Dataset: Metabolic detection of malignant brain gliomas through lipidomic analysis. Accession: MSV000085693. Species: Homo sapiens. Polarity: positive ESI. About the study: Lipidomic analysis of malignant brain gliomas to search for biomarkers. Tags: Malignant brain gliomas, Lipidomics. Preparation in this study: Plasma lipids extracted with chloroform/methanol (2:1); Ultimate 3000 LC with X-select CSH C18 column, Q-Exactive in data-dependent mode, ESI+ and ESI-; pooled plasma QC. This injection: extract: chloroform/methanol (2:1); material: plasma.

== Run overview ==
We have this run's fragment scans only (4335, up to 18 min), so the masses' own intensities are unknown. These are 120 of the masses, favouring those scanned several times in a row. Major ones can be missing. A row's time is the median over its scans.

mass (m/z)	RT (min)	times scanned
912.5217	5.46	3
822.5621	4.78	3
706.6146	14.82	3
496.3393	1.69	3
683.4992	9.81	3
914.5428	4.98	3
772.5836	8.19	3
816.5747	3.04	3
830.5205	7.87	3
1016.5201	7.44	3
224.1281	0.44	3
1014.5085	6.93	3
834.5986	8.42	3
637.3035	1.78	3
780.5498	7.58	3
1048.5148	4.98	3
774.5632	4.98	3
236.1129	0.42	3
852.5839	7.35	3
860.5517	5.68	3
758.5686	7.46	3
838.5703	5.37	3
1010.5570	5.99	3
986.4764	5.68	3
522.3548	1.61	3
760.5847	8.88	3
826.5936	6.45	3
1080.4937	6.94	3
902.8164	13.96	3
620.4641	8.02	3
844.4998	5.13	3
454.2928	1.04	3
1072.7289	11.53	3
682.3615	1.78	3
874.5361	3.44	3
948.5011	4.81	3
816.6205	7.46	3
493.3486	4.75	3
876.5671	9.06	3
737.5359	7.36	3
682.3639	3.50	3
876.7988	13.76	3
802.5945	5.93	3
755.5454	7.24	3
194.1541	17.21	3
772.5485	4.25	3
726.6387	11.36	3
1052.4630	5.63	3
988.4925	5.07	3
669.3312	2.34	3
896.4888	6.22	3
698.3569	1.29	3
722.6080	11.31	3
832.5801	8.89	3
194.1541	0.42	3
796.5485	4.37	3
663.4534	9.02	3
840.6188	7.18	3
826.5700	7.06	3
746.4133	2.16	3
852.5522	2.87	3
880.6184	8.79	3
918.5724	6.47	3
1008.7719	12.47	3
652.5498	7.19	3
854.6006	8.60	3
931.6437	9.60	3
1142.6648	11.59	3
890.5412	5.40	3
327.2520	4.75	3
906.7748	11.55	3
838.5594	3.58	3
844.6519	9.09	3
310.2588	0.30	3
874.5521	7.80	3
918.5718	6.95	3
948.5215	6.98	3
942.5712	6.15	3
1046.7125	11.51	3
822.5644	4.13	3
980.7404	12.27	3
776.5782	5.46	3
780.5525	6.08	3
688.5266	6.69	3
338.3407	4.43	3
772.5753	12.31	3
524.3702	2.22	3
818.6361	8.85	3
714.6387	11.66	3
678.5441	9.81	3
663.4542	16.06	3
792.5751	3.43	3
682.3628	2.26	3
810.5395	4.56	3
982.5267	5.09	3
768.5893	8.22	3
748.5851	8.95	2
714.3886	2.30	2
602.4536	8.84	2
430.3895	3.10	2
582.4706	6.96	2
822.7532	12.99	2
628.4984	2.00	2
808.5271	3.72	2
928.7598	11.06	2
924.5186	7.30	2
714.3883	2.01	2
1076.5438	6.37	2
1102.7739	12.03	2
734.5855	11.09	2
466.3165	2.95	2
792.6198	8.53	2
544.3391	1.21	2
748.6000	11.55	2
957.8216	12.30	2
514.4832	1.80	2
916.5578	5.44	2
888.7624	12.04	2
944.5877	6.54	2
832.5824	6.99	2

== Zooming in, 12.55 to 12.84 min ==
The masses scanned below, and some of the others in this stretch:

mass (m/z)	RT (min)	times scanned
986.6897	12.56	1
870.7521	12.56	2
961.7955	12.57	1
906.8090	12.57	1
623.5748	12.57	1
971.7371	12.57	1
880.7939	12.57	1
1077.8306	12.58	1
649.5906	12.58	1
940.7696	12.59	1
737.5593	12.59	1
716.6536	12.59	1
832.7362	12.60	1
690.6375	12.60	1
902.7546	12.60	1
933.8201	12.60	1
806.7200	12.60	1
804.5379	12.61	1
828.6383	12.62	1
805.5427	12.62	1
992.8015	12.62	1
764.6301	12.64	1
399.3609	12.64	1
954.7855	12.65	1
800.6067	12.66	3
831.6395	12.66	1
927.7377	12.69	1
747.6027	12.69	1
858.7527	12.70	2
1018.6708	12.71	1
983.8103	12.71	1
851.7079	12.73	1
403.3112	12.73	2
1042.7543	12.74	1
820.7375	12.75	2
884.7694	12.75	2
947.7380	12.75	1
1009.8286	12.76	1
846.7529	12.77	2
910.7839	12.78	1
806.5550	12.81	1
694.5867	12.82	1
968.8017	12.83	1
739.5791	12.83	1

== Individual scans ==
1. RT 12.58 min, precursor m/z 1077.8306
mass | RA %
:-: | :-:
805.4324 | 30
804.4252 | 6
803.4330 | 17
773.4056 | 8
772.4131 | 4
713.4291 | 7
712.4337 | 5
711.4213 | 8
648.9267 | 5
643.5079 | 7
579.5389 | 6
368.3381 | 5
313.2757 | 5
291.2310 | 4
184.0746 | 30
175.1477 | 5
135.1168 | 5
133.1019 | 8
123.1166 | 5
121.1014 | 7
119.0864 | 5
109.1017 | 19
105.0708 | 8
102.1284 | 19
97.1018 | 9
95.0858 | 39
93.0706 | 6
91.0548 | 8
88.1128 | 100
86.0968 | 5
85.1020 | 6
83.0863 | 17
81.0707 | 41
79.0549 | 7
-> Low-mass fragments fit 135.1168 C10H15+, 133.1019 C10H13+, 123.1166 C9H15+, 121.1014 C9H13+, 119.0864 C9H11+, 109.1017 C8H13+, 105.0708 C8H9+, 102.1284 C6H16N+, 97.1018 C7H13+, 95.0858 C7H11+, 93.0706 C7H9+, 91.0548 C7H7+, 88.1128 C5H14N+, 85.1020 C6H13+, 83.0863 C6H11+, 81.0707 C6H9+, 79.0549 C6H7+.

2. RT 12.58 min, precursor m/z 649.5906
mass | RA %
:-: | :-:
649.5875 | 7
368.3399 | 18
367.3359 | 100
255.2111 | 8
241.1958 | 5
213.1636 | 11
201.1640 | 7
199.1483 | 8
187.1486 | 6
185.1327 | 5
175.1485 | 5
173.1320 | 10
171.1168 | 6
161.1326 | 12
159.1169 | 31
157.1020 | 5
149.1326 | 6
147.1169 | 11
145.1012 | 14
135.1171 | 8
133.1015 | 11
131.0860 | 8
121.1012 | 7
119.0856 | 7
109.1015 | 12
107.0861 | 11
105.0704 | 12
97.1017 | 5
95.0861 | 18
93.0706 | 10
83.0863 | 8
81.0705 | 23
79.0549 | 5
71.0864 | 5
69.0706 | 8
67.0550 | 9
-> Ion formula probably C45H77O2+. Estimated probability 0.76.
Fragment ions:
67.0550 C5H7+
69.0706 C5H9+
71.0864 C5H11+
79.0549 C6H7+
81.0705 C6H9+
83.0863 C6H11+
93.0706 C7H9+
95.0861 C7H11+
97.1017 C7H13+
105.0704 C8H9+
107.0861 C8H11+
109.1015 C8H13+
119.0856 C9H11+
121.1012 C9H13+
131.0860 C10H11+
133.1015 C10H13+
135.1171 C10H15+
145.1012 C11H13+
147.1169 C11H15+
149.1326 C11H17+
157.1020 C12H13+
159.1169 C12H15+
161.1326 C12H17+
171.1168 C13H15+
173.1320 C13H17+
175.1485 C13H19+
185.1327 C14H17+
187.1486 C14H19+
199.1483 C15H19+
201.1640 C15H21+
213.1636 C16H21+
241.1958 C18H25+
255.2111 C19H27+
367.3359 C27H43+
649.5875 C45H77O2+ (precursor)

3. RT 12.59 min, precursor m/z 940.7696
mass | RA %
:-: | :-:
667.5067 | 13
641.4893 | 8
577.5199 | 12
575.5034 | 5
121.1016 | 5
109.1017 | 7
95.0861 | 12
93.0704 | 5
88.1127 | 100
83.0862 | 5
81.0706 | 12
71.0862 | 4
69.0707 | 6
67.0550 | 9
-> Low-mass fragments fit 109.1017 C8H13+, 95.0861 C7H11+, 93.0704 C7H9+, 88.1127 C5H14N+, 83.0862 C6H11+, 81.0706 C6H9+, 69.0707 C5H9+, 67.0550 C5H7+.

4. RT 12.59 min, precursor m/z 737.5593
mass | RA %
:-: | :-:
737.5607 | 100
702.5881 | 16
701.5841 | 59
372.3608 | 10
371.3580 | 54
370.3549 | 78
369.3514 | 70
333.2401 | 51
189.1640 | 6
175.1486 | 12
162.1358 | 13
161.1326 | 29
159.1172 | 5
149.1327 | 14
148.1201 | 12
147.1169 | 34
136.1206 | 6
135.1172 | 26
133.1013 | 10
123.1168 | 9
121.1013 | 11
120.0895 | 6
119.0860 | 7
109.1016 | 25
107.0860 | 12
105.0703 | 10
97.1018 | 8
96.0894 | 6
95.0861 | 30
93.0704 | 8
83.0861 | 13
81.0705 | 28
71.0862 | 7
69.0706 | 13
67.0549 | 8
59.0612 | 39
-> Neutral losses: HCl to 701.5841. Low-mass fragments fit 161.1326 C12H17+, 159.1172 C12H15+, 149.1327 C11H17+, 147.1169 C11H15+, 135.1172 C10H15+, 133.1013 C10H13+, 123.1168 C9H15+, 121.1013 C9H13+, 119.0860 C9H11+, 109.1016 C8H13+, 107.0860 C8H11+, 105.0703 C8H9+, 97.1018 C7H13+, 95.0861 C7H11+, 93.0704 C7H9+, 83.0861 C6H11+, 81.0705 C6H9+, 71.0862 C5H11+, 69.0706 C5H9+, 67.0549 C5H7+, 59.0612 C2H7N2+.

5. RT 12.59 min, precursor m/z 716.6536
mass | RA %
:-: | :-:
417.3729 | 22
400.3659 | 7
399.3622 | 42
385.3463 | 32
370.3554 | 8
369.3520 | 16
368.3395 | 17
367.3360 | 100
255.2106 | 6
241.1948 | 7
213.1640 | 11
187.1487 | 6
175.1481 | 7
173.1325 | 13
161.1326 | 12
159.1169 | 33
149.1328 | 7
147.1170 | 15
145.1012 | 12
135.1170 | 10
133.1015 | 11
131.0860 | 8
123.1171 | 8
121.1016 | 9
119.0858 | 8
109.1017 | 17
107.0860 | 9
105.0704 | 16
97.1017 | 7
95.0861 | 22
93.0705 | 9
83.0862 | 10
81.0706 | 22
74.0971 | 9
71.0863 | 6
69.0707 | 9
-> C46H86NO4+; most likely C46H82O4 as [M+NH4]+. No structure assigned. Estimated probability 0.99.
Fragment ions:
69.0707 C5H9+
71.0863 C5H11+
81.0706 C6H9+
83.0862 C6H11+
93.0705 C7H9+
95.0861 C7H11+
97.1017 C7H13+
105.0704 C8H9+
107.0860 C8H11+
109.1017 C8H13+
119.0858 C9H11+
121.1016 C9H13+
123.1171 C9H15+
131.0860 C10H11+
133.1015 C10H13+
135.1170 C10H15+
145.1012 C11H13+
147.1170 C11H15+
149.1328 C11H17+
159.1169 C12H15+
161.1326 C12H17+
173.1325 C13H17+
175.1481 C13H19+
187.1487 C14H19+
213.1640 C16H21+
241.1948 C18H25+
255.2106 C19H27+
367.3360 C27H43+
369.3520 C27H45+
385.3463 C27H45O+
399.3622 C28H47O+
417.3729 C28H49O2+

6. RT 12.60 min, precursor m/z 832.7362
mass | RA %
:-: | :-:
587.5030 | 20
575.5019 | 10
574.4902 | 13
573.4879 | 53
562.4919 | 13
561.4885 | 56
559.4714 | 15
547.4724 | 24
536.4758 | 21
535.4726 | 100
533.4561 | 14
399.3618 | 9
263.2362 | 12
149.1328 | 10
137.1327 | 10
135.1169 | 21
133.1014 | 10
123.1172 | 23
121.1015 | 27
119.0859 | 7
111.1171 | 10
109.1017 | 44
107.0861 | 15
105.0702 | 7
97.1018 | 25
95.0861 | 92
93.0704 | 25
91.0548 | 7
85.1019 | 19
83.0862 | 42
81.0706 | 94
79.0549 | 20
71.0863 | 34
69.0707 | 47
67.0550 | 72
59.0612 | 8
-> Lipid: TG 49:3 (C52H94O6, [M+NH4]+).
Fragment ions:
67.0550 C5H7+
69.0707 C5H9+
71.0863 C5H11+
79.0549 C6H7+
81.0706 C6H9+
83.0862 C6H11+
85.1019 C6H13+
91.0548 C7H7+
93.0704 C7H9+
95.0861 C7H11+
97.1018 C7H13+
105.0702 C8H9+
107.0861 C8H11+
109.1017 C8H13+
111.1171 C8H15+
119.0859 C9H11+
121.1015 C9H13+
123.1172 C9H15+
133.1014 C10H13+
135.1169 C10H15+
137.1327 C10H17+
149.1328 C11H17+
263.2362 C18H31O+
399.3618 C28H47O+
533.4561 C34H61O4+
535.4726 C34H63O4+
547.4724 C35H63O4+
559.4714 C36H63O4+
561.4885 C36H65O4+
573.4879 C37H65O4+
575.5019 C37H67O4+
587.5030 C38H67O4+

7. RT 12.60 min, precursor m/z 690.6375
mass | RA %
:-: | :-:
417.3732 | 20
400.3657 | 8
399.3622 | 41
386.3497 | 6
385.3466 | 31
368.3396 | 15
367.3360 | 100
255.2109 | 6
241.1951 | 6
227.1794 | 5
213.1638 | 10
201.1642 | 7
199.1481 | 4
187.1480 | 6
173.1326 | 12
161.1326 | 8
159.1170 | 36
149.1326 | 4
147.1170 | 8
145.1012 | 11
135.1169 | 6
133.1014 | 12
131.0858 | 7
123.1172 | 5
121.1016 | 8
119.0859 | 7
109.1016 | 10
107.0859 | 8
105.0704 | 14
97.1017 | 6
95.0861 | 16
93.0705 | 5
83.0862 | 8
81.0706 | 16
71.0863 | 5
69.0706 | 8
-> C44H84NO4+; most likely C44H80O4 as [M+NH4]+. No structure assigned. Estimated probability 0.97.
Fragment ions:
69.0706 C5H9+
71.0863 C5H11+
81.0706 C6H9+
83.0862 C6H11+
93.0705 C7H9+
95.0861 C7H11+
97.1017 C7H13+
105.0704 C8H9+
107.0859 C8H11+
109.1016 C8H13+
119.0859 C9H11+
121.1016 C9H13+
123.1172 C9H15+
131.0858 C10H11+
133.1014 C10H13+
135.1169 C10H15+
145.1012 C11H13+
147.1170 C11H15+
149.1326 C11H17+
159.1170 C12H15+
161.1326 C12H17+
173.1326 C13H17+
187.1480 C14H19+
199.1481 C15H19+
201.1642 C15H21+
213.1638 C16H21+
227.1794 C17H23+
241.1951 C18H25+
255.2109 C19H27+
367.3360 C27H43+
417.3732 C28H49O2+

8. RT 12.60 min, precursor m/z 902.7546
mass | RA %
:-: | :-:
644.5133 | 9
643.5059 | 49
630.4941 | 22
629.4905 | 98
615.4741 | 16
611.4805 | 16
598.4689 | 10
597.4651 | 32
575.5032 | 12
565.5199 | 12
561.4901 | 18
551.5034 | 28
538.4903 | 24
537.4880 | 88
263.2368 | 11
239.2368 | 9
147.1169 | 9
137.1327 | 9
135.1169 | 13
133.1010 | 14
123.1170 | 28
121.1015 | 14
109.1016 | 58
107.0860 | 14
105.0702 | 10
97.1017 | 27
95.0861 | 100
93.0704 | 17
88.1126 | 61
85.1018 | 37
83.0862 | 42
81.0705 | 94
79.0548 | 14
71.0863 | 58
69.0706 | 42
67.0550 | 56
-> Low-mass fragments fit 147.1169 C11H15+, 137.1327 C10H17+, 135.1169 C10H15+, 133.1010 C10H13+, 123.1170 C9H15+, 121.1015 C9H13+, 109.1016 C8H13+, 107.0860 C8H11+, 105.0702 C8H9+, 97.1017 C7H13+, 95.0861 C7H11+, 93.0704 C7H9+, 88.1126 C5H14N+, 85.1018 C6H13+, 83.0862 C6H11+, 81.0705 C6H9+, 79.0548 C6H7+, 71.0863 C5H11+, 69.0706 C5H9+, 67.0550 C5H7+.

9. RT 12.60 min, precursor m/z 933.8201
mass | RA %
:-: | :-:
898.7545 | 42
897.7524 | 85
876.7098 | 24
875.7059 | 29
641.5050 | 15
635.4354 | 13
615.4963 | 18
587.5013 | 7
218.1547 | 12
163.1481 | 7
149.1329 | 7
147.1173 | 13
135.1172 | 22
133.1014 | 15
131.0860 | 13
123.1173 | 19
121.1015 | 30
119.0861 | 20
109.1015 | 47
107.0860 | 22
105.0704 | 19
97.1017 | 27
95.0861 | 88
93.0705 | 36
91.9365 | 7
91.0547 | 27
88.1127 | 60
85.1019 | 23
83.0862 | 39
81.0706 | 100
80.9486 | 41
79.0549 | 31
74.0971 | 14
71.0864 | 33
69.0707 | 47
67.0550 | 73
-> Ion formula probably C57H109N2O7+. Another ion of the same compound would help confirm this. Estimated probability 0.82.
Fragment ions:
67.0550 C5H7+
69.0707 C5H9+
71.0864 C5H11+
74.0971 C4H12N+
79.0549 C6H7+
81.0706 C6H9+
83.0862 C6H11+
85.1019 C6H13+
88.1127 C5H14N+
91.0547 C7H7+
93.0705 C7H9+
95.0861 C7H11+
97.1017 C7H13+
105.0704 C8H9+
107.0860 C8H11+
109.1015 C8H13+
119.0861 C9H11+
121.1015 C9H13+
123.1173 C9H15+
131.0860 C10H11+
133.1014 C10H13+
135.1172 C10H15+
147.1173 C11H15+
149.1329 C11H17+
163.1481 C12H19+
218.1547 C14H20NO+
615.4963 C34H67N2O7+

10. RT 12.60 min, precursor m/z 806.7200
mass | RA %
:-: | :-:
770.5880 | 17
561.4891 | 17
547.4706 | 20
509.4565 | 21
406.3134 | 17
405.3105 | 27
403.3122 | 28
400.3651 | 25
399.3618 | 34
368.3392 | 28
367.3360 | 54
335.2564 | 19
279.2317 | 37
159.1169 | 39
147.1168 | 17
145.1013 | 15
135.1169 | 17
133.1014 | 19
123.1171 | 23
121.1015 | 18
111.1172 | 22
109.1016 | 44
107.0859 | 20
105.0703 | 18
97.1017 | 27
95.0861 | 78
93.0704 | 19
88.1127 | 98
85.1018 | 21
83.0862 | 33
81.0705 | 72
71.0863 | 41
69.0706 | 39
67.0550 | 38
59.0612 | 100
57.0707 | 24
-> Ion formula probably C50H96NO6+. Estimated probability 0.65.
Fragment ions:
57.0707 C4H9+
67.0550 C5H7+
69.0706 C5H9+
71.0863 C5H11+
81.0705 C6H9+
83.0862 C6H11+
85.1018 C6H13+
93.0704 C7H9+
95.0861 C7H11+
97.1017 C7H13+
105.0703 C8H9+
107.0859 C8H11+
109.1016 C8H13+
111.1172 C8H15+
121.1015 C9H13+
123.1171 C9H15+
133.1014 C10H13+
135.1169 C10H15+
145.1013 C11H13+
147.1168 C11H15+
159.1169 C12H15+
279.2317 C18H31O2+
367.3360 C27H43+
399.3618 C28H47O+
406.3134 C28H40NO+
509.4565 C32H61O4+
547.4706 C35H63O4+
561.4891 C36H65O4+

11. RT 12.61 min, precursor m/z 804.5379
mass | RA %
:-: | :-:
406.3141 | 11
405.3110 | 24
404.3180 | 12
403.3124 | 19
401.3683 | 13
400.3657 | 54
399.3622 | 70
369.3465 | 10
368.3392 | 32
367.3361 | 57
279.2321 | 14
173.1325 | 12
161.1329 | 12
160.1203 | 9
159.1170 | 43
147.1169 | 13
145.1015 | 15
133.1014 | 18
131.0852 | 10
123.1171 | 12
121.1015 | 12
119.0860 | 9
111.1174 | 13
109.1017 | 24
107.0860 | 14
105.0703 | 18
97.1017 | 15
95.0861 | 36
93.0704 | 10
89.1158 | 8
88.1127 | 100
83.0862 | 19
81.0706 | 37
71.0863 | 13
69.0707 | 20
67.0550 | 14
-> Low-mass fragments fit 173.1325 C13H17+, 161.1329 C12H17+, 159.1170 C12H15+, 147.1169 C11H15+, 145.1015 C11H13+, 133.1014 C10H13+, 131.0852 C10H11+, 123.1171 C9H15+, 121.1015 C9H13+, 119.0860 C9H11+, 111.1174 C8H15+, 109.1017 C8H13+, 107.0860 C8H11+, 105.0703 C8H9+, 97.1017 C7H13+, 95.0861 C7H11+, 93.0704 C7H9+, 88.1127 C5H14N+, 83.0862 C6H11+, 81.0706 C6H9+, 71.0863 C5H11+, 69.0707 C5H9+, 67.0550 C5H7+.

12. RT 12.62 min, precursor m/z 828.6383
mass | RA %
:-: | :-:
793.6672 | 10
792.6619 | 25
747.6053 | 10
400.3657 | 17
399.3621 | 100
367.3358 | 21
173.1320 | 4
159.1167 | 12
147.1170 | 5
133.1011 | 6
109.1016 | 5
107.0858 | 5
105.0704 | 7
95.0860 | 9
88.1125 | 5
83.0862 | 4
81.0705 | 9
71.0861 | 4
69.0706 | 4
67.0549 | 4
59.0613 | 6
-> Neutral losses: HCl to 792.6619. Low-mass fragments fit 159.1167 C12H15+, 147.1170 C11H15+, 133.1011 C10H13+, 105.0704 C8H9+, 95.0860 C7H11+, 88.1125 C5H14N+, 81.0705 C6H9+, 59.0613 C2H7N2+.

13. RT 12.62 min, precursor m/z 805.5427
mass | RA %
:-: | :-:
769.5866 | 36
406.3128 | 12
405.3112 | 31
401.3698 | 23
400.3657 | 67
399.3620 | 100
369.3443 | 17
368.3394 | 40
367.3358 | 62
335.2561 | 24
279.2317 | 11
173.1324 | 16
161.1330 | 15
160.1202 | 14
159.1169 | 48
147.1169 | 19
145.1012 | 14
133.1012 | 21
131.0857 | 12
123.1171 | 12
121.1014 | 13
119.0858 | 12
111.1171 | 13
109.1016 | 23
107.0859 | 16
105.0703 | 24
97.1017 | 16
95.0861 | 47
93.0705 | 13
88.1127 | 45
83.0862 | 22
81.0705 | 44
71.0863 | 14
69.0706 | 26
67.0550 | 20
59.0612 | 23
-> Ion formula probably C48H76NaO8+. The selected precursor is its M+2 isotope peak. Estimated probability 0.60.

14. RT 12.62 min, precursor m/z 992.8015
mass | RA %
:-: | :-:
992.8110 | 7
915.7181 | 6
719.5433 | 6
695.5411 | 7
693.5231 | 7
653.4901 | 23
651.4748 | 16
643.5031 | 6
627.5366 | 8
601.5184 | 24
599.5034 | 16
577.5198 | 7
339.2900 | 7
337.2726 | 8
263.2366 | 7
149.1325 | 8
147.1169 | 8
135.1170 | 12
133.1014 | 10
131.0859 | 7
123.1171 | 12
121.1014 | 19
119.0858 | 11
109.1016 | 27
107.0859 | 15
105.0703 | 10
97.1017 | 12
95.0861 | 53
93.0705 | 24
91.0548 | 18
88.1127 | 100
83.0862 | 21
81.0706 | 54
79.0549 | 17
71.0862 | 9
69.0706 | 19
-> Ion formula probably C61H111KNO6+. Another ion of the same compound would help confirm this. Estimated probability 0.51.
Fragment ions:
69.0706 C5H9+
71.0862 C5H11+
79.0549 C6H7+
81.0706 C6H9+
83.0862 C6H11+
88.1127 C5H14N+
91.0548 C7H7+
93.0705 C7H9+
95.0861 C7H11+
97.1017 C7H13+
105.0703 C8H9+
107.0859 C8H11+
109.1016 C8H13+
119.0858 C9H11+
121.1014 C9H13+
123.1171 C9H15+
131.0859 C10H11+
133.1014 C10H13+
135.1170 C10H15+
147.1169 C11H15+
149.1325 C11H17+
263.2366 C18H31O+
337.2726 C21H37O3+
339.2900 C21H39O3+
577.5198 C37H69O4+
599.5034 C39H67O4+
601.5184 C39H69O4+
627.5366 C41H71O4+
651.4748 C40H68KO4+
653.4901 C40H70KO4+
693.5231 C43H74KO4+
695.5411 C43H76KO4+
719.5433 C45H76KO4+
915.7181 C58H100KO5+
992.8110 C61H111KNO6+ (precursor)

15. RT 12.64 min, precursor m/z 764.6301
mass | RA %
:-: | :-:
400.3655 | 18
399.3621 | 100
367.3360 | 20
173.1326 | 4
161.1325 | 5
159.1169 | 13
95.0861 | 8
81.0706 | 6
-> Low-mass fragments fit 161.1325 C12H17+, 159.1169 C12H15+, 95.0861 C7H11+, 81.0706 C6H9+.

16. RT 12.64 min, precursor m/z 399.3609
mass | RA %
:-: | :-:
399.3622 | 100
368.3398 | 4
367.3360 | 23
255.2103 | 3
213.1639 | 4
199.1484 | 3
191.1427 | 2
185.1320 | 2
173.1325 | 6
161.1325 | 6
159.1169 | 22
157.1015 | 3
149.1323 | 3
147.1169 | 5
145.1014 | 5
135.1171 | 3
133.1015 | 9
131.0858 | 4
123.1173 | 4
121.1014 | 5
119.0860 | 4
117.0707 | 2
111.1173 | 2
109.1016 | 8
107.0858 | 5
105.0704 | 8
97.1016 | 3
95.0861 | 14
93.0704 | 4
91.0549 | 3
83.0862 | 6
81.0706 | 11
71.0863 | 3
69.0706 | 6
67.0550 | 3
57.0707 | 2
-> The ion is C28H47O+. Estimated probability 0.99. Likely class: Steroids and steroid derivatives.
Fragment ions:
57.0707 C4H9+
67.0550 C5H7+
69.0706 C5H9+
71.0863 C5H11+
81.0706 C6H9+
83.0862 C6H11+
91.0549 C7H7+
93.0704 C7H9+
95.0861 C7H11+
97.1016 C7H13+
105.0704 C8H9+
107.0858 C8H11+
109.1016 C8H13+
111.1173 C8H15+
117.0707 C9H9+
119.0860 C9H11+
121.1014 C9H13+
123.1173 C9H15+
131.0858 C10H11+
133.1015 C10H13+
135.1171 C10H15+
145.1014 C11H13+
147.1169 C11H15+
149.1323 C11H17+
157.1015 C12H13+
159.1169 C12H15+
161.1325 C12H17+
173.1325 C13H17+
185.1320 C14H17+
191.1427 C13H19O+
199.1484 C15H19+
213.1639 C16H21+ (C12H26O lost)
255.2103 C19H27+ (C9H20O lost)
367.3360 C27H43+ (CH4O lost)
399.3622 C28H47O+ (precursor)

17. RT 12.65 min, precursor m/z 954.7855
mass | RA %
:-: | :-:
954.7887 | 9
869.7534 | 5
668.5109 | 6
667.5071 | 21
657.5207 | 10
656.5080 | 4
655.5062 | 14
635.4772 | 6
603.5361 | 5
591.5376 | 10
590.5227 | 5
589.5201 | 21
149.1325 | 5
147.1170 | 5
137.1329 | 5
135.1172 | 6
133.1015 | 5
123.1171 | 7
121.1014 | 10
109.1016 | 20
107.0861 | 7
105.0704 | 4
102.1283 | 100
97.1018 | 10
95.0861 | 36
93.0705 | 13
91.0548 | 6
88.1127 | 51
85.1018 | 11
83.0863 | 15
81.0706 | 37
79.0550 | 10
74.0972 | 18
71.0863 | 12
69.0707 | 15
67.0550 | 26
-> Low-mass fragments fit 135.1172 C10H15+, 133.1015 C10H13+, 123.1171 C9H15+, 121.1014 C9H13+, 109.1016 C8H13+, 107.0861 C8H11+, 102.1283 C6H16N+, 97.1018 C7H13+, 95.0861 C7H11+, 93.0705 C7H9+, 91.0548 C7H7+, 88.1127 C5H14N+, 85.1018 C6H13+, 83.0863 C6H11+, 81.0706 C6H9+, 79.0550 C6H7+, 74.0972 C4H12N+, 71.0863 C5H11+, 69.0707 C5H9+, 67.0550 C5H7+.

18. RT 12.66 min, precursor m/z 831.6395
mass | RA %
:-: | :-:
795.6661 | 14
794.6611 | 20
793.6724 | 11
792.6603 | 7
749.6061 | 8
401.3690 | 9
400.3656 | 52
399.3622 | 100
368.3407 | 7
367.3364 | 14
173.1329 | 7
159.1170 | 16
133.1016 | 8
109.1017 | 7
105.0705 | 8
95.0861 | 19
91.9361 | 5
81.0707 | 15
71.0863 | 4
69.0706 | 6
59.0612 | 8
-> Neutral losses: HCl to 795.6661. Low-mass fragments fit 173.1329 C13H17+, 159.1170 C12H15+, 133.1016 C10H13+, 109.1017 C8H13+, 105.0705 C8H9+, 95.0861 C7H11+, 81.0707 C6H9+, 69.0706 C5H9+, 59.0612 C2H7N2+.

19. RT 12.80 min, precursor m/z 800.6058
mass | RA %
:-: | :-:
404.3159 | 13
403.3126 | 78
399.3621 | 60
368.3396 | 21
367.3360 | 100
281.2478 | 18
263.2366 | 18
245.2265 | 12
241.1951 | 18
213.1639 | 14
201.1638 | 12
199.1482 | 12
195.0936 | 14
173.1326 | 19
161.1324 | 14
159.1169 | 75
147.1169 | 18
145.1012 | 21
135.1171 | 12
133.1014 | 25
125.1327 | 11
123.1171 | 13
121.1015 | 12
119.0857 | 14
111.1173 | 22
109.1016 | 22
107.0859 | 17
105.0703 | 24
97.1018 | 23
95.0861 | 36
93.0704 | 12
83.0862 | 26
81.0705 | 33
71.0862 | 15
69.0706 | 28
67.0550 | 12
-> Low-mass fragments fit 173.1326 C13H17+, 161.1324 C12H17+, 159.1169 C12H15+, 147.1169 C11H15+, 145.1012 C11H13+, 135.1171 C10H15+, 133.1014 C10H13+, 125.1327 C9H17+, 123.1171 C9H15+, 121.1015 C9H13+, 119.0857 C9H11+, 111.1173 C8H15+, 109.1016 C8H13+, 107.0859 C8H11+, 105.0703 C8H9+, 97.1018 C7H13+, 95.0861 C7H11+, 93.0704 C7H9+, 83.0862 C6H11+, 81.0705 C6H9+, 71.0862 C5H11+, 69.0706 C5H9+, 67.0550 C5H7+.

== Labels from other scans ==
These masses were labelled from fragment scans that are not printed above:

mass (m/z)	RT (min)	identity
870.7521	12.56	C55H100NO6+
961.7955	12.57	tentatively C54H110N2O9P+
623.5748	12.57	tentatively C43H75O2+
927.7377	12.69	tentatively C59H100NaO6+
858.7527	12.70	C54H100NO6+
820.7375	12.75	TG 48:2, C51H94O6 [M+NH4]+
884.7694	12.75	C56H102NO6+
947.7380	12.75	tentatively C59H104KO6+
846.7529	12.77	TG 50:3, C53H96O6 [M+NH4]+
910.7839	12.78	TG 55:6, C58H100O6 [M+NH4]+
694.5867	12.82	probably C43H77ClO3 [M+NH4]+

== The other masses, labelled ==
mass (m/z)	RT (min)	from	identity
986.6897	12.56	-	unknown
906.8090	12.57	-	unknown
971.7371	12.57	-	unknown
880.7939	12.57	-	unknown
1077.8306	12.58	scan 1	unknown
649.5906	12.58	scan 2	tentatively C45H77O2+
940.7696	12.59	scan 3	unknown
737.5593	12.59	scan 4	unknown
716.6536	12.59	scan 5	probably C46H82O4 [M+NH4]+
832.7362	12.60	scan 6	TG 49:3, C52H94O6 [M+NH4]+
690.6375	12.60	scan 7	probably C44H80O4 [M+NH4]+
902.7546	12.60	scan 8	unknown
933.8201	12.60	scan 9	tentatively C57H109N2O7+
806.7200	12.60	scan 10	tentatively C50H96NO6+
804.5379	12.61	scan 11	unknown
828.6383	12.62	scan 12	unknown
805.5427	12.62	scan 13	perhaps an isotope peak of C48H76NaO8+
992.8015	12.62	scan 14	tentatively C61H111KNO6+
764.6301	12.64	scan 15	unknown
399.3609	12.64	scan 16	C28H47O+
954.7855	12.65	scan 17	unknown
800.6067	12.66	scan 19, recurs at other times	unknown (perhaps background, or a peak's tail)
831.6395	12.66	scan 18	unknown
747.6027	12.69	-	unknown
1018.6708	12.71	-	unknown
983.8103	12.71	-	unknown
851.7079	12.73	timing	probably [M+Na]+ of the molecule that gives 846.7529 (TG 50:3)
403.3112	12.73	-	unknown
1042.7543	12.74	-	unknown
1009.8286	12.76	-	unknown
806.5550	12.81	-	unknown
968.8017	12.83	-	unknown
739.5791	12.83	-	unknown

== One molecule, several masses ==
- At 12.77 min, 2 masses probably come from one molecule, TG 50:3 (C53H96O6): 846.7529 [M+NH4]+ and 851.7079 [M+Na]+.